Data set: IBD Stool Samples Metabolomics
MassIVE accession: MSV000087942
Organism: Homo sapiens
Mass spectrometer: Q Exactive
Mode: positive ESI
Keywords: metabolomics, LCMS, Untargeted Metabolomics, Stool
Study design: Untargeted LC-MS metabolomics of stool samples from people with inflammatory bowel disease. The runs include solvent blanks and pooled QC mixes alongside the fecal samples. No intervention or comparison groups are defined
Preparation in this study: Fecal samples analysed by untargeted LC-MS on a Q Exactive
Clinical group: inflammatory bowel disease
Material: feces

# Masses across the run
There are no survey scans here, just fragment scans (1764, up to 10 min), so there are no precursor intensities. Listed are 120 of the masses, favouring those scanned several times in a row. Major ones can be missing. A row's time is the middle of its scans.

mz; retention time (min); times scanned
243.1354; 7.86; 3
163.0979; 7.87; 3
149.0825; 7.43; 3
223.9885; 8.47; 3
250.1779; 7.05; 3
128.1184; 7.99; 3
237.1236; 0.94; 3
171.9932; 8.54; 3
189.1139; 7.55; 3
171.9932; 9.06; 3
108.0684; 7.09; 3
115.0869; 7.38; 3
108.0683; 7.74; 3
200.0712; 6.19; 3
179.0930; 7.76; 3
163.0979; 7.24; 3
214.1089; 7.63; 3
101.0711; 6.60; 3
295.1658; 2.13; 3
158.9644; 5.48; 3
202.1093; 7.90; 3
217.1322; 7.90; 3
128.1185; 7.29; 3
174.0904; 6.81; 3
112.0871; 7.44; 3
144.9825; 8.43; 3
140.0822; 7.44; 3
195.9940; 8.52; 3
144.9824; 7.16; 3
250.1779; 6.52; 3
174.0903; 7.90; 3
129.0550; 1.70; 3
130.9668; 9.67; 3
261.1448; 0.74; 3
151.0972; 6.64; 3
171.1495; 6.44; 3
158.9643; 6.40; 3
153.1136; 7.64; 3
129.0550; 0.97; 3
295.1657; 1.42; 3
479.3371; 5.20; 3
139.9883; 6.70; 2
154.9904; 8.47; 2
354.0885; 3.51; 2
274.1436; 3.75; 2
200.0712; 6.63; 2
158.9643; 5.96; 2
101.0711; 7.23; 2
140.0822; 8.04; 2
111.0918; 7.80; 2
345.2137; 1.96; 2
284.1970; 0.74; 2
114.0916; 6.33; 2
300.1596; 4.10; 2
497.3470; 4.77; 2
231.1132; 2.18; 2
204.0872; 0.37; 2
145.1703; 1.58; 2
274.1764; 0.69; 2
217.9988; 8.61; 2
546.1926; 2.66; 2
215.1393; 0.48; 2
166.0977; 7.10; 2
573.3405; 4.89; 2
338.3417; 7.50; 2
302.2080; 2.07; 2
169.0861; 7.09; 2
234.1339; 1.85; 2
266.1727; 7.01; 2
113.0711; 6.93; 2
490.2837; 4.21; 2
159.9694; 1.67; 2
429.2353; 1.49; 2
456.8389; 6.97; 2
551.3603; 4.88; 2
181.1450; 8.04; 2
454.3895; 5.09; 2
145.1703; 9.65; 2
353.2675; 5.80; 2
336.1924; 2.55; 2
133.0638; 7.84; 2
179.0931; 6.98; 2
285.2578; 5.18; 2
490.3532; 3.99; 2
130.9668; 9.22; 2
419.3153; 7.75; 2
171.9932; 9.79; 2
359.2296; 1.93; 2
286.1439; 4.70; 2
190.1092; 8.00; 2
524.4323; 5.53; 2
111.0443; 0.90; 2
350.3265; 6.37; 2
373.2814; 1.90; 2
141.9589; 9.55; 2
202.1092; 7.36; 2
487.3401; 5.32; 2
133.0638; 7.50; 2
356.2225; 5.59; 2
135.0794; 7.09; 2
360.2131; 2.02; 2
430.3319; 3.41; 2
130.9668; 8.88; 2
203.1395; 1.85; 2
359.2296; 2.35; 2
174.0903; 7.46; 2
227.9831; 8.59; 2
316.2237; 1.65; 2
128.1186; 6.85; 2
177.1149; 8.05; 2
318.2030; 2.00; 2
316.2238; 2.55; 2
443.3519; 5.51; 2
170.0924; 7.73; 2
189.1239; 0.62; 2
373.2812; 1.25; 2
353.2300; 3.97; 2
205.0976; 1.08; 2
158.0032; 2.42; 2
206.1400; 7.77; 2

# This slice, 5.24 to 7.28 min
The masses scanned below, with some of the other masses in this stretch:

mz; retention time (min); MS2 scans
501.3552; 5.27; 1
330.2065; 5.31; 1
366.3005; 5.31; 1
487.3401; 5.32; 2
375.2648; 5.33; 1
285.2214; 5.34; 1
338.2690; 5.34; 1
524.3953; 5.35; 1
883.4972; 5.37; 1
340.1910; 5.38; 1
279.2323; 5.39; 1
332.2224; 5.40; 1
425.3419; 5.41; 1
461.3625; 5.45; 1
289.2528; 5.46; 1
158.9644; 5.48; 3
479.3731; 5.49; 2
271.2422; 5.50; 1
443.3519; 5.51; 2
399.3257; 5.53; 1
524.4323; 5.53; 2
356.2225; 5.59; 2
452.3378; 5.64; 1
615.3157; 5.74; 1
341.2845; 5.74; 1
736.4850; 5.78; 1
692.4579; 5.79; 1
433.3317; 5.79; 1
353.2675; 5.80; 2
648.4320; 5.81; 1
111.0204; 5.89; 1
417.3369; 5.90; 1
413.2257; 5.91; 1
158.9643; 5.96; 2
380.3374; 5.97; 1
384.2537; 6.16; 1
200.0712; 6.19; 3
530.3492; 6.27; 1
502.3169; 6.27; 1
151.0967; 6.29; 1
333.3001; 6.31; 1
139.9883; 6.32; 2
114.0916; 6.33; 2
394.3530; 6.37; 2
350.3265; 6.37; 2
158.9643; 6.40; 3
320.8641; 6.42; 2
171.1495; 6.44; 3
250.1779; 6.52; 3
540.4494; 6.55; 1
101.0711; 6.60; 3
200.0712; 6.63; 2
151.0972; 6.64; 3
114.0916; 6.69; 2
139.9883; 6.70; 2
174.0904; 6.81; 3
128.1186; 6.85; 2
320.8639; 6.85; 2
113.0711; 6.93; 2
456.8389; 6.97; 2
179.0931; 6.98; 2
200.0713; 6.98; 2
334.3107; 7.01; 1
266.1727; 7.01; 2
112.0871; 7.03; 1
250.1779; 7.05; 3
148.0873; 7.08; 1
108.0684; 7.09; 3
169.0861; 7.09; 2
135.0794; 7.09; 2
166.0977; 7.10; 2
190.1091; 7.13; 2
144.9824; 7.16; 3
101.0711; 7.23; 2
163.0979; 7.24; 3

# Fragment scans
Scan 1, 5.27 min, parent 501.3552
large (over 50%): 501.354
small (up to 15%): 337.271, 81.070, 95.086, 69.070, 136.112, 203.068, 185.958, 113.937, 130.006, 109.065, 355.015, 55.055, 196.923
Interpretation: Ion C29H50NaO5+, likely [M+Na]+ of C29H50O5; structure open. (p = 0.92). Class: Prenol lipids. Another ion of the same compound would help confirm this.
Fragment ions: 55.055 C4H7+; 69.070 C5H9+; 81.070 C6H9+; 95.086 C7H11+; 109.065 C7H9O+; 203.068 C10H12NaO3+; 337.271 C19H38NaO3+; 501.354 C29H50NaO5+ precursor

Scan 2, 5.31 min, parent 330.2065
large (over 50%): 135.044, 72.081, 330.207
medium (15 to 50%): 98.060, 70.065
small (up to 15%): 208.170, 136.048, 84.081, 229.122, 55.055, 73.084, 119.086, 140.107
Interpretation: Composition C20H28NO3+; not identified further. (p = 1.00). Class: Benzodioxoles.
Fragment ions: 70.065 C4H8N+; 72.081 C4H10N+; 84.081 C5H10N+; 98.060 C5H8NO+; 135.044 C8H7O2+; 208.170 C13H22NO+; 229.122 C15H17O2+; 330.207 C20H28NO3+ precursor

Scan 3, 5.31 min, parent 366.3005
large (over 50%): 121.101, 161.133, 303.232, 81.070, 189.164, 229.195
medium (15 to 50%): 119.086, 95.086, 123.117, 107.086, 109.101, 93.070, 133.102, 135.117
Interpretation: Ion C22H40NO3+, likely [M+NH4]+ of C22H36O3; structure open. (p = 0.75).
Fragment ions: 81.070 C6H9+; 93.070 C7H9+; 95.086 C7H11+; 107.086 C8H11+; 109.101 C8H13+; 119.086 C9H11+; 121.101 C9H13+; 123.117 C9H15+; 133.102 C10H13+; 135.117 C10H15+; 161.133 C12H17+; 189.164 C14H21+; 303.232 C20H31O2+

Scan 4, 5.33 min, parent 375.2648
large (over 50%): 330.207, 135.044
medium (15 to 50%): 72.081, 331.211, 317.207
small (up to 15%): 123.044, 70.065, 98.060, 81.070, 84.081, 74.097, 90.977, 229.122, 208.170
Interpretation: Composition C22H35N2O3+; not identified further. (p = 0.95). Class: Benzodioxoles.
Fragment ions: 70.065 C4H8N+; 72.081 C4H10N+; 74.097 C4H12N+; 81.070 C6H9+; 84.081 C5H10N+; 98.060 C5H8NO+; 123.044 C7H7O2+; 135.044 C8H7O2+; 208.170 C13H22NO+; 229.122 C15H17O2+; 330.207 C20H28NO3+ (C2H7N lost)

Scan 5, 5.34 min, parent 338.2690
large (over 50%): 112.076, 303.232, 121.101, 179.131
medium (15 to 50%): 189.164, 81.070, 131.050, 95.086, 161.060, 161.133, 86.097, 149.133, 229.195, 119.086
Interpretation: Tentative composition C20H36NO3+. (p = 0.81).
Fragment ions: 81.070 C6H9+; 95.086 C7H11+; 119.086 C9H11+; 121.101 C9H13+; 131.050 C9H7O+; 149.133 C11H17+; 161.060 C10H9O2+; 161.133 C12H17+; 179.131 C11H17NO+•; 189.164 C14H21+; 229.195 C17H25+; 303.232 C20H31O2+ (H2O + NH3 lost)

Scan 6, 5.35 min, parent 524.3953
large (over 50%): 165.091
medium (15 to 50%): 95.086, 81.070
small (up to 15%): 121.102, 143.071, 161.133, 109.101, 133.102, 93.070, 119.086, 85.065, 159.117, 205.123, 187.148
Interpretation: Tentative composition C30H54NO6+. (p = 0.51).
Fragment ions: 81.070 C6H9+; 85.065 C5H9O+; 93.070 C7H9+; 95.086 C7H11+; 109.101 C8H13+; 119.086 C9H11+; 121.102 C9H13+; 133.102 C10H13+; 143.071 C7H11O3+; 159.117 C12H15+; 161.133 C12H17+; 165.091 C10H13O2+; 187.148 C14H19+; 205.123 C13H17O2+

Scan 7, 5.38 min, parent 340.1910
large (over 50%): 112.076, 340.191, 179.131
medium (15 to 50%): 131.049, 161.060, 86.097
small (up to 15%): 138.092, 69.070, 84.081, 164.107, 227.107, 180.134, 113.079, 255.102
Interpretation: Composition C21H26NO3+; not identified further. (p = 0.99). Class: Benzodioxoles.
Fragment ions: 69.070 C5H9+; 84.081 C5H10N+; 86.097 C5H12N+; 112.076 C6H10NO+; 131.049 C9H7O+; 138.092 C8H12NO+; 161.060 C10H9O2+; 164.107 C10H14NO+; 179.131 C11H17NO+•; 227.107 C15H15O2+; 255.102 C16H15O3+ (C5H11N lost); 340.191 C21H26NO3+ precursor

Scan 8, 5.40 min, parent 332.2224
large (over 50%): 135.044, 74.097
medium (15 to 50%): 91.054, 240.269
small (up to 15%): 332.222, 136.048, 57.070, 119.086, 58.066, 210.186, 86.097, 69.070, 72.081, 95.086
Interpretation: Composition C20H30NO3+; not identified further. (p = 1.00).
Fragment ions: 57.070 C4H9+; 58.066 C3H8N+; 69.070 C5H9+; 72.081 C4H10N+; 74.097 C4H12N+; 86.097 C5H12N+; 91.054 C7H7+; 95.086 C7H11+; 119.086 C9H11+; 135.044 C8H7O2+; 210.186 C13H24NO+; 332.222 C20H30NO3+ precursor

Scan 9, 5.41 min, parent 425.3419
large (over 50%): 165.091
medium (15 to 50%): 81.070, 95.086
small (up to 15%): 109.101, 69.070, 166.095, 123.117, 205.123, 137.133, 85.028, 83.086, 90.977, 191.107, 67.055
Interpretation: Composition C29H45O2+; not identified further. (p = 1.00). Class: Prenol lipids.
Fragment ions: 67.055 C5H7+; 69.070 C5H9+; 81.070 C6H9+; 83.086 C6H11+; 85.028 C4H5O2+; 95.086 C7H11+; 109.101 C8H13+; 123.117 C9H15+; 137.133 C10H17+; 165.091 C10H13O2+; 191.107 C12H15O2+; 205.123 C13H17O2+

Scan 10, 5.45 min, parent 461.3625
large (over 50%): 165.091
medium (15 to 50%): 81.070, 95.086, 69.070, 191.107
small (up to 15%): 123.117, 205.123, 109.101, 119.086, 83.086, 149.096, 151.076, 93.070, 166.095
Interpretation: Composition C29H49O4+; not identified further. (p = 1.00). Class: Prenol lipids.
Fragment ions: 69.070 C5H9+; 81.070 C6H9+; 83.086 C6H11+; 93.070 C7H9+; 95.086 C7H11+; 109.101 C8H13+; 119.086 C9H11+; 123.117 C9H15+; 149.096 C10H13O+; 151.076 C9H11O2+; 165.091 C10H13O2+; 191.107 C12H15O2+; 205.123 C13H17O2+

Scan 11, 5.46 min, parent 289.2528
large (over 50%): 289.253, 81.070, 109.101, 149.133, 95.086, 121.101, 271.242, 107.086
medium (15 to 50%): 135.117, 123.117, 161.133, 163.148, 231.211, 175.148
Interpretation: Composition C20H33O+; not identified further. (p = 1.00).
Fragment ions: 81.070 C6H9+; 95.086 C7H11+; 107.086 C8H11+; 109.101 C8H13+; 121.101 C9H13+; 123.117 C9H15+; 135.117 C10H15+; 149.133 C11H17+; 161.133 C12H17+; 163.148 C12H19+; 175.148 C13H19+; 231.211 C17H27+ (C3H6O lost); 271.242 C20H31+ (H2O lost); 289.253 C20H33O+ precursor

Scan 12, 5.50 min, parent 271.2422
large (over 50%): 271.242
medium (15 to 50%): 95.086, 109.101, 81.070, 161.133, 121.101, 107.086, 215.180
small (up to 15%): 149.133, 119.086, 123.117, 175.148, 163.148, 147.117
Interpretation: Composition C20H31+; not identified further. (p = 1.00).
Fragment ions: 81.070 C6H9+; 95.086 C7H11+; 107.086 C8H11+; 109.101 C8H13+; 119.086 C9H11+; 121.101 C9H13+; 123.117 C9H15+; 147.117 C11H15+; 149.133 C11H17+; 161.133 C12H17+; 163.148 C12H19+; 175.148 C13H19+ (C7H12 lost); 215.180 C16H23+ (C4H8 lost); 271.242 C20H31+ precursor

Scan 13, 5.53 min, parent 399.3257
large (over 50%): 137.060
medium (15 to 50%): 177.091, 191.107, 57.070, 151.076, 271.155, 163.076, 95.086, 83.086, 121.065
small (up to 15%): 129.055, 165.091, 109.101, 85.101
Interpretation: Composition C27H43O2+; not identified further. (p = 0.99). Class: Prenol lipids.
Fragment ions: 57.070 C4H9+; 83.086 C6H11+; 85.101 C6H13+; 95.086 C7H11+; 109.101 C8H13+; 121.065 C8H9O+; 137.060 C8H9O2+; 151.076 C9H11O2+; 163.076 C10H11O2+; 165.091 C10H13O2+; 177.091 C11H13O2+; 191.107 C12H15O2+

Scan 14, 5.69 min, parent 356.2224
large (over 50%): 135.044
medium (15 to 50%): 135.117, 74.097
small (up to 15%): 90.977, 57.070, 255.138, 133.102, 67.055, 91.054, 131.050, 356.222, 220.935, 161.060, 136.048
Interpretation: Composition C22H30NO3+; not identified further. (p = 1.00). Class: Benzodioxoles.
Fragment ions: 57.070 C4H9+; 67.055 C5H7+; 74.097 C4H12N+; 91.054 C7H7+; 131.050 C9H7O+; 133.102 C10H13+; 135.044 C8H7O2+; 135.117 C10H15+; 161.060 C10H9O2+; 255.138 C17H19O2+; 356.222 C22H30NO3+ precursor

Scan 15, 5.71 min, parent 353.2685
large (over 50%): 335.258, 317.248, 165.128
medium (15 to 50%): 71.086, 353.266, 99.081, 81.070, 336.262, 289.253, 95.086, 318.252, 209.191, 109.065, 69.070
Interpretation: Ion C21H37O4+, likely [M+H]+ of C21H36O4; structure open. (p = 0.92).
Fragment ions: 69.070 C5H9+; 71.086 C5H11+; 81.070 C6H9+; 95.086 C7H11+; 99.081 C6H11O+; 109.065 C7H9O+; 165.128 C11H17O+; 209.191 C14H25O+; 289.253 C20H33O+ (CH2O2 + H2O lost); 317.248 C21H33O2+ (2 H2O lost); 335.258 C21H35O3+ (H2O lost); 353.266 C21H37O4+ precursor

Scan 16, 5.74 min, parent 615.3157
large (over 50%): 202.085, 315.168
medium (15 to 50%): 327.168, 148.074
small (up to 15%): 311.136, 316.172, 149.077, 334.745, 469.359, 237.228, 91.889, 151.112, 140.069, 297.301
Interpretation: Ion C33H44N4NaO6+, likely [M+Na]+ of C33H44N4O6; structure open. (p = 0.93). Class: Tetrapyrroles and derivatives.
Possible structures for C33H44N4O6 [M+Na]+ (probability): C=CC1=C(C)C(Cc2[nH]c(CC3=C(CCC(=O)O)C(C)C(=CC4NC(=O)C(C)C4CC)N3)c(CCC(=O)O)c2C)NC1=O (0.14); not listed (0.86)
Fragment ions: 140.069 C5H11NNaO2+; 148.074 C7H11NNaO+; 151.112 C10H15O+; 202.085 C10H13NNaO2+; 297.301 C17H37N4+; 327.168 C17H24N2NaO3+

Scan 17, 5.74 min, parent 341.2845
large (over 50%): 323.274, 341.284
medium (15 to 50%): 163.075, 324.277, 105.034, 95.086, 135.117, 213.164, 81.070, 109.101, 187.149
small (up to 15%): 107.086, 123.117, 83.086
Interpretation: Tentative composition C24H37O+. (p = 0.74).
Fragment ions: 81.070 C6H9+; 83.086 C6H11+; 95.086 C7H11+; 105.034 C7H5O+; 107.086 C8H11+; 109.101 C8H13+; 123.117 C9H15+; 135.117 C10H15+; 187.149 C14H19+; 213.164 C16H21+; 323.274 C24H35+ (H2O lost); 341.284 C24H37O+ precursor

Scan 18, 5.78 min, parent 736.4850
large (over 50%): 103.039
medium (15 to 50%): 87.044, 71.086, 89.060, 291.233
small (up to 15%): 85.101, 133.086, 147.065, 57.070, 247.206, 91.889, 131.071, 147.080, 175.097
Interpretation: Ion C37H70NO13+, likely [M+NH4]+ of C37H66O13; structure open. (p = 0.98).
Possible structures for C37H66O13 [M+NH4]+ (probability): CCCCCCCCCc1ccc(OCCOCCOCCOCCOCCOCCOCCOCCOCCOCCOCC(=O)O)cc1 (0.45); CCC(C)CCC(CC)c1ccc(OCCOCCOCCOCCOCCOCCOCCOCCOCCOCCOCC(=O)O)cc1 (0.07); not listed (0.48)
Fragment ions: 57.070 C4H9+; 71.086 C5H11+; 85.101 C6H13+; 87.044 C4H7O2+; 89.060 C4H9O2+; 103.039 C4H7O3+; 131.071 C6H11O3+; 133.086 C6H13O3+; 147.065 C6H11O4+; 147.080 C10H11O+; 175.097 C8H15O4+; 247.206 C17H27O+; 291.233 C19H31O2+

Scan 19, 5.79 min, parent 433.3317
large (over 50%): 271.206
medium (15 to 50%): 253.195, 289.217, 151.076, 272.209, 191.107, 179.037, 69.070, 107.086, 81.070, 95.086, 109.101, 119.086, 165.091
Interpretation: Composition C27H45O4+; not identified further. (p = 1.00).
Fragment ions: 69.070 C5H9+; 81.070 C6H9+; 95.086 C7H11+; 107.086 C8H11+; 109.101 C8H13+; 119.086 C9H11+; 151.076 C9H11O2+; 165.091 C10H13O2+; 191.107 C12H15O2+; 271.206 C19H27O+; 289.217 C19H29O2+

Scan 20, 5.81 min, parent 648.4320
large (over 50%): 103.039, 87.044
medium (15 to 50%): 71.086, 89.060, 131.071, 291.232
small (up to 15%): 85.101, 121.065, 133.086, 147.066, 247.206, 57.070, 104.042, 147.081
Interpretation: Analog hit: Nonoxynol-9 | CCCCCCCCCc1ccc(OCCOCCOCCOCCOCCOCCOCCOCCOCCO)cc1 | [M+NH4]+ | delta +13.9793 | +O -H2. Formula C33H58O11, [M+NH4]+. Treat the relationship as a lead only.
Fragment ions: 57.070 C4H9+; 71.086 C5H11+; 85.101 C6H13+; 87.044 C4H7O2+; 89.060 C4H9O2+; 103.039 C4H7O3+; 121.065 C8H9O+; 131.071 C6H11O3+; 133.086 C6H13O3+; 147.066 C6H11O4+; 147.081 C10H11O+; 247.206 C17H27O+; 291.232 C19H31O2+

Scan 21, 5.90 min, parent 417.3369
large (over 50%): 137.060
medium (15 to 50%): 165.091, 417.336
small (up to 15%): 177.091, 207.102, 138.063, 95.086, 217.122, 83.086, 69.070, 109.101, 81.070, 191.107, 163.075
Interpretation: Composition C27H45O3+; not identified further. (p = 0.99).
Fragment ions: 69.070 C5H9+; 81.070 C6H9+; 83.086 C6H11+; 95.086 C7H11+; 109.101 C8H13+; 137.060 C8H9O2+; 163.075 C10H11O2+; 165.091 C10H13O2+; 177.091 C11H13O2+; 191.107 C12H15O2+; 207.102 C12H15O3+; 217.122 C14H17O2+; 417.336 C27H45O3+ precursor

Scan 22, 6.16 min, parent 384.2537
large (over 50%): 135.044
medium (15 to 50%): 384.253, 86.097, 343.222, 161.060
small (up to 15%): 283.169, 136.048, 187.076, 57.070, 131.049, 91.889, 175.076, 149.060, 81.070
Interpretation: Level 3: C24H33NO3 | [M+H]+ | guineensine or isomer | CC(C)CNC(=O)C=CC=CCCCCCCC=Cc1ccc2c(c1)OCO2 Chain isomers are possible.
Fragment ions: 57.070 C4H9+; 81.070 C6H9+; 86.097 C5H12N+; 131.049 C9H7O+; 135.044 C8H7O2+; 149.060 C9H9O2+; 161.060 C10H9O2+; 175.076 C11H11O2+; 187.076 C12H11O2+; 283.169 C19H23O2+; 384.253 C24H34NO3+ precursor

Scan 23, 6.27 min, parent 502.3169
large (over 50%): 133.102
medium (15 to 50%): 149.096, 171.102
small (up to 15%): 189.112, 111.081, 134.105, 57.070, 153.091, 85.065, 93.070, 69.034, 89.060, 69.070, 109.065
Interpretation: Composition C29H44NO6+; not identified further. (p = 1.00). Class: Benzene and substituted derivatives.
Fragment ions: 57.070 C4H9+; 69.034 C4H5O+; 69.070 C5H9+; 85.065 C5H9O+; 93.070 C7H9+; 109.065 C7H9O+; 111.081 C7H11O+; 133.102 C10H13+; 149.096 C10H13O+; 153.091 C9H13O2+; 171.102 C9H15O3+; 189.112 C9H17O4+

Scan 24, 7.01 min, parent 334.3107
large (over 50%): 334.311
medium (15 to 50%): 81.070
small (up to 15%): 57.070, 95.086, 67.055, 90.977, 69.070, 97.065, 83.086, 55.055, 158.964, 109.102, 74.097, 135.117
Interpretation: Composition C22H40NO+; not identified further. (p = 1.00).
Fragment ions: 55.055 C4H7+; 57.070 C4H9+; 67.055 C5H7+; 69.070 C5H9+; 74.097 C4H12N+; 81.070 C6H9+; 83.086 C6H11+; 95.086 C7H11+; 97.065 C6H9O+; 109.102 C8H13+; 135.117 C10H15+; 334.311 C22H40NO+ precursor

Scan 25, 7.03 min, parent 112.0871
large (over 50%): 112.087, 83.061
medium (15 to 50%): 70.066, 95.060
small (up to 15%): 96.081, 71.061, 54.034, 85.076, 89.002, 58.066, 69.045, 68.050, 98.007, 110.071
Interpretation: Composition C5H10N3+; not identified further. (p = 1.00).
Fragment ions: 54.034 C3H4N+ (C2H6N2 lost); 58.066 C3H8N+ (C2H2N2 lost); 68.050 C4H6N+ (CH4N2 lost); 69.045 C3H5N2+ (C2H5N lost); 70.066 C4H8N+ (CH2N2 lost); 71.061 C3H7N2+ (C2H3N lost); 83.061 C4H7N2+ (CH3N lost); 85.076 C4H9N2+ (HCN lost); 95.060 C5H7N2+ (NH3 lost); 112.087 C5H10N3+ precursor

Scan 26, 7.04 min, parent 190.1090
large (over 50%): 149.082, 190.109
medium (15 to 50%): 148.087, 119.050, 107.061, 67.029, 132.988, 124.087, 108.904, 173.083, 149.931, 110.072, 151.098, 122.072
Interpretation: Composition C9H12N5+; not identified further. (p = 0.99).
Fragment ions: 67.029 C3H3N2+; 107.061 C6H7N2+ (C3H5N3 lost); 110.072 C5H8N3+ (C4H4N2 lost); 122.072 C6H8N3+ (C3H4N2 lost); 124.087 C6H10N3+ (C3H2N2 lost); 148.087 C8H10N3+ (CH2N2 lost); 149.082 C7H9N4+ (C2H3N lost); 151.098 C7H11N4+ (C2HN lost); 173.083 C9H9N4+ (NH3 lost); 190.109 C9H12N5+ precursor

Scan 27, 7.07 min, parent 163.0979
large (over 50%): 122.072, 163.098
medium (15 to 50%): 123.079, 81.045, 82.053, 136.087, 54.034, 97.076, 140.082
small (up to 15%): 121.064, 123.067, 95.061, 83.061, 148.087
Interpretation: Composition C8H11N4+; not identified further. (p = 1.00).
Fragment ions: 54.034 C3H4N+; 81.045 C4H5N2+ (C4H6N2 lost); 83.061 C4H7N2+ (C4H4N2 lost); 95.061 C5H7N2+ (C3H4N2 lost); 97.076 C5H9N2+ (C3H2N2 lost); 121.064 C6H7N3+•; 122.072 C6H8N3+ (C2H3N lost); 123.067 C5H7N4+ (C3H4 lost); 123.079 C6H9N3+•; 136.087 C7H10N3+ (HCN lost); 163.098 C8H11N4+ precursor

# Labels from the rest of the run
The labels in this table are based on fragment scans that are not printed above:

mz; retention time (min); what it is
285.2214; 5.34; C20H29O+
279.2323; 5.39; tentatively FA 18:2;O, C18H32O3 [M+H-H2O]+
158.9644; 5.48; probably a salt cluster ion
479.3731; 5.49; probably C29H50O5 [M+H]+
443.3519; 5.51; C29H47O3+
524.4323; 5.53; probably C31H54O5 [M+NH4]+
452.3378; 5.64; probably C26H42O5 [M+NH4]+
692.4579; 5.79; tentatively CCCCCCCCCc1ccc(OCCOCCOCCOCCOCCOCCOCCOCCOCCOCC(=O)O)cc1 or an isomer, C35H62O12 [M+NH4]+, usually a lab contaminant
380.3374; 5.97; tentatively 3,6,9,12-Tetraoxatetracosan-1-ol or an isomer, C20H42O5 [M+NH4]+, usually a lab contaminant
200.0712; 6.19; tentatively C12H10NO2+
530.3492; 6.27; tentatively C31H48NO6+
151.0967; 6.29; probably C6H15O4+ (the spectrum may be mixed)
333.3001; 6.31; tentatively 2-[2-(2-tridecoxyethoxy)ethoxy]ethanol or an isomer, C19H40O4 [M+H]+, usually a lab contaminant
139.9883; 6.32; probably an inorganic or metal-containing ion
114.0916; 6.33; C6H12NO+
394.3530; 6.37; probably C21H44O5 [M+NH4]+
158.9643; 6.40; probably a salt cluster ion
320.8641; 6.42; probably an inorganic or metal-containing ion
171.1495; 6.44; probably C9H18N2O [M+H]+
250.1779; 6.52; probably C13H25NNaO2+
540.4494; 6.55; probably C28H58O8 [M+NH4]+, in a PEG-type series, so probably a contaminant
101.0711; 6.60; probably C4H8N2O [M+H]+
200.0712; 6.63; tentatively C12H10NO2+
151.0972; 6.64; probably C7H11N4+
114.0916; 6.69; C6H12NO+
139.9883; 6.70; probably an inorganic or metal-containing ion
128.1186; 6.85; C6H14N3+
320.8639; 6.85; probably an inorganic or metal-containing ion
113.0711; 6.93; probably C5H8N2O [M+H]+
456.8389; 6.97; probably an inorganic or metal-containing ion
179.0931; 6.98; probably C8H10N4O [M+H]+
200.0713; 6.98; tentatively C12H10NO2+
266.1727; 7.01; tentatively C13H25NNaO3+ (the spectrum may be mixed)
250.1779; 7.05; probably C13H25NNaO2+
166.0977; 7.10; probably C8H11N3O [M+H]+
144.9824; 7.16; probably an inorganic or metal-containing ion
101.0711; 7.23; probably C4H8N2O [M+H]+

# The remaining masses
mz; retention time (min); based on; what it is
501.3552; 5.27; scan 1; probably C29H50O5 [M+Na]+
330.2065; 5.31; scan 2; C20H28NO3+
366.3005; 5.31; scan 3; probably C22H36O3 [M+NH4]+
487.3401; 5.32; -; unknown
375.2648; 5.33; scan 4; C22H35N2O3+
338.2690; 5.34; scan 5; tentatively C20H36NO3+
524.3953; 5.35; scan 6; tentatively C30H54NO6+
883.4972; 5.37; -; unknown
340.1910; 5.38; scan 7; C21H26NO3+
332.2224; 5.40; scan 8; C20H30NO3+
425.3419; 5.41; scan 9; C29H45O2+
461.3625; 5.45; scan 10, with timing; probably [M+H-H2O]+ of the molecule that gives 479.3731 (C29H50O5)
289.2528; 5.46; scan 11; C20H33O+
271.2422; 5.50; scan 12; C20H31+
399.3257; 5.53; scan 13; C27H43O2+
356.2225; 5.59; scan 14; C22H30NO3+
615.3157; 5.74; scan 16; probably C33H44N4O6 [M+Na]+
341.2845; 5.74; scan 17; tentatively C24H37O+
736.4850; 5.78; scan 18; probably C37H66O13 [M+NH4]+
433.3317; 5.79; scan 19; C27H45O4+
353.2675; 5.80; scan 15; probably C21H36O4 [M+H]+
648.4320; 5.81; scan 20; probably C33H58O11 [M+NH4]+
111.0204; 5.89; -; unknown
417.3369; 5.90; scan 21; C27H45O3+
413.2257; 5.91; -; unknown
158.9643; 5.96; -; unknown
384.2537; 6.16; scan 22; tentatively guineensine or an isomer, C24H33NO3 [M+H]+
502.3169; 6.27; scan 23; C29H44NO6+
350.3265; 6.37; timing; probably [M+NH4]+ of the molecule that gives 333.3001 (tentatively 2-[2-(2-tridecoxyethoxy)ethoxy]ethanol or an isomer), usually a lab contaminant
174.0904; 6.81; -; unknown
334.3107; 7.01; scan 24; C22H40NO+
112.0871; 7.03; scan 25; C5H10N3+
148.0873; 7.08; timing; probably [M+H-H2O]+ of the molecule that gives 166.0977 (C8H11N3O)
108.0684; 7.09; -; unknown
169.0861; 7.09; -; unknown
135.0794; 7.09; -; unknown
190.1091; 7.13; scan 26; C9H12N5+
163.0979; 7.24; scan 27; C8H11N4+

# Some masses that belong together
- At 5.49 min, 2 masses probably come from one molecule, C29H50O5: 479.3731 [M+H]+ and 461.3625 [M+H-H2O]+.
- At 6.31 min, 2 masses probably come from one molecule, tentatively 2-[2-(2-tridecoxyethoxy)ethoxy]ethanol or an isomer (C19H40O4), usually a lab contaminant: 333.3001 [M+H]+ and 350.3265 [M+NH4]+.
- At 7.10 min, 2 masses probably come from one molecule, C8H11N3O: 166.0977 [M+H]+ and 148.0873 [M+H-H2O]+.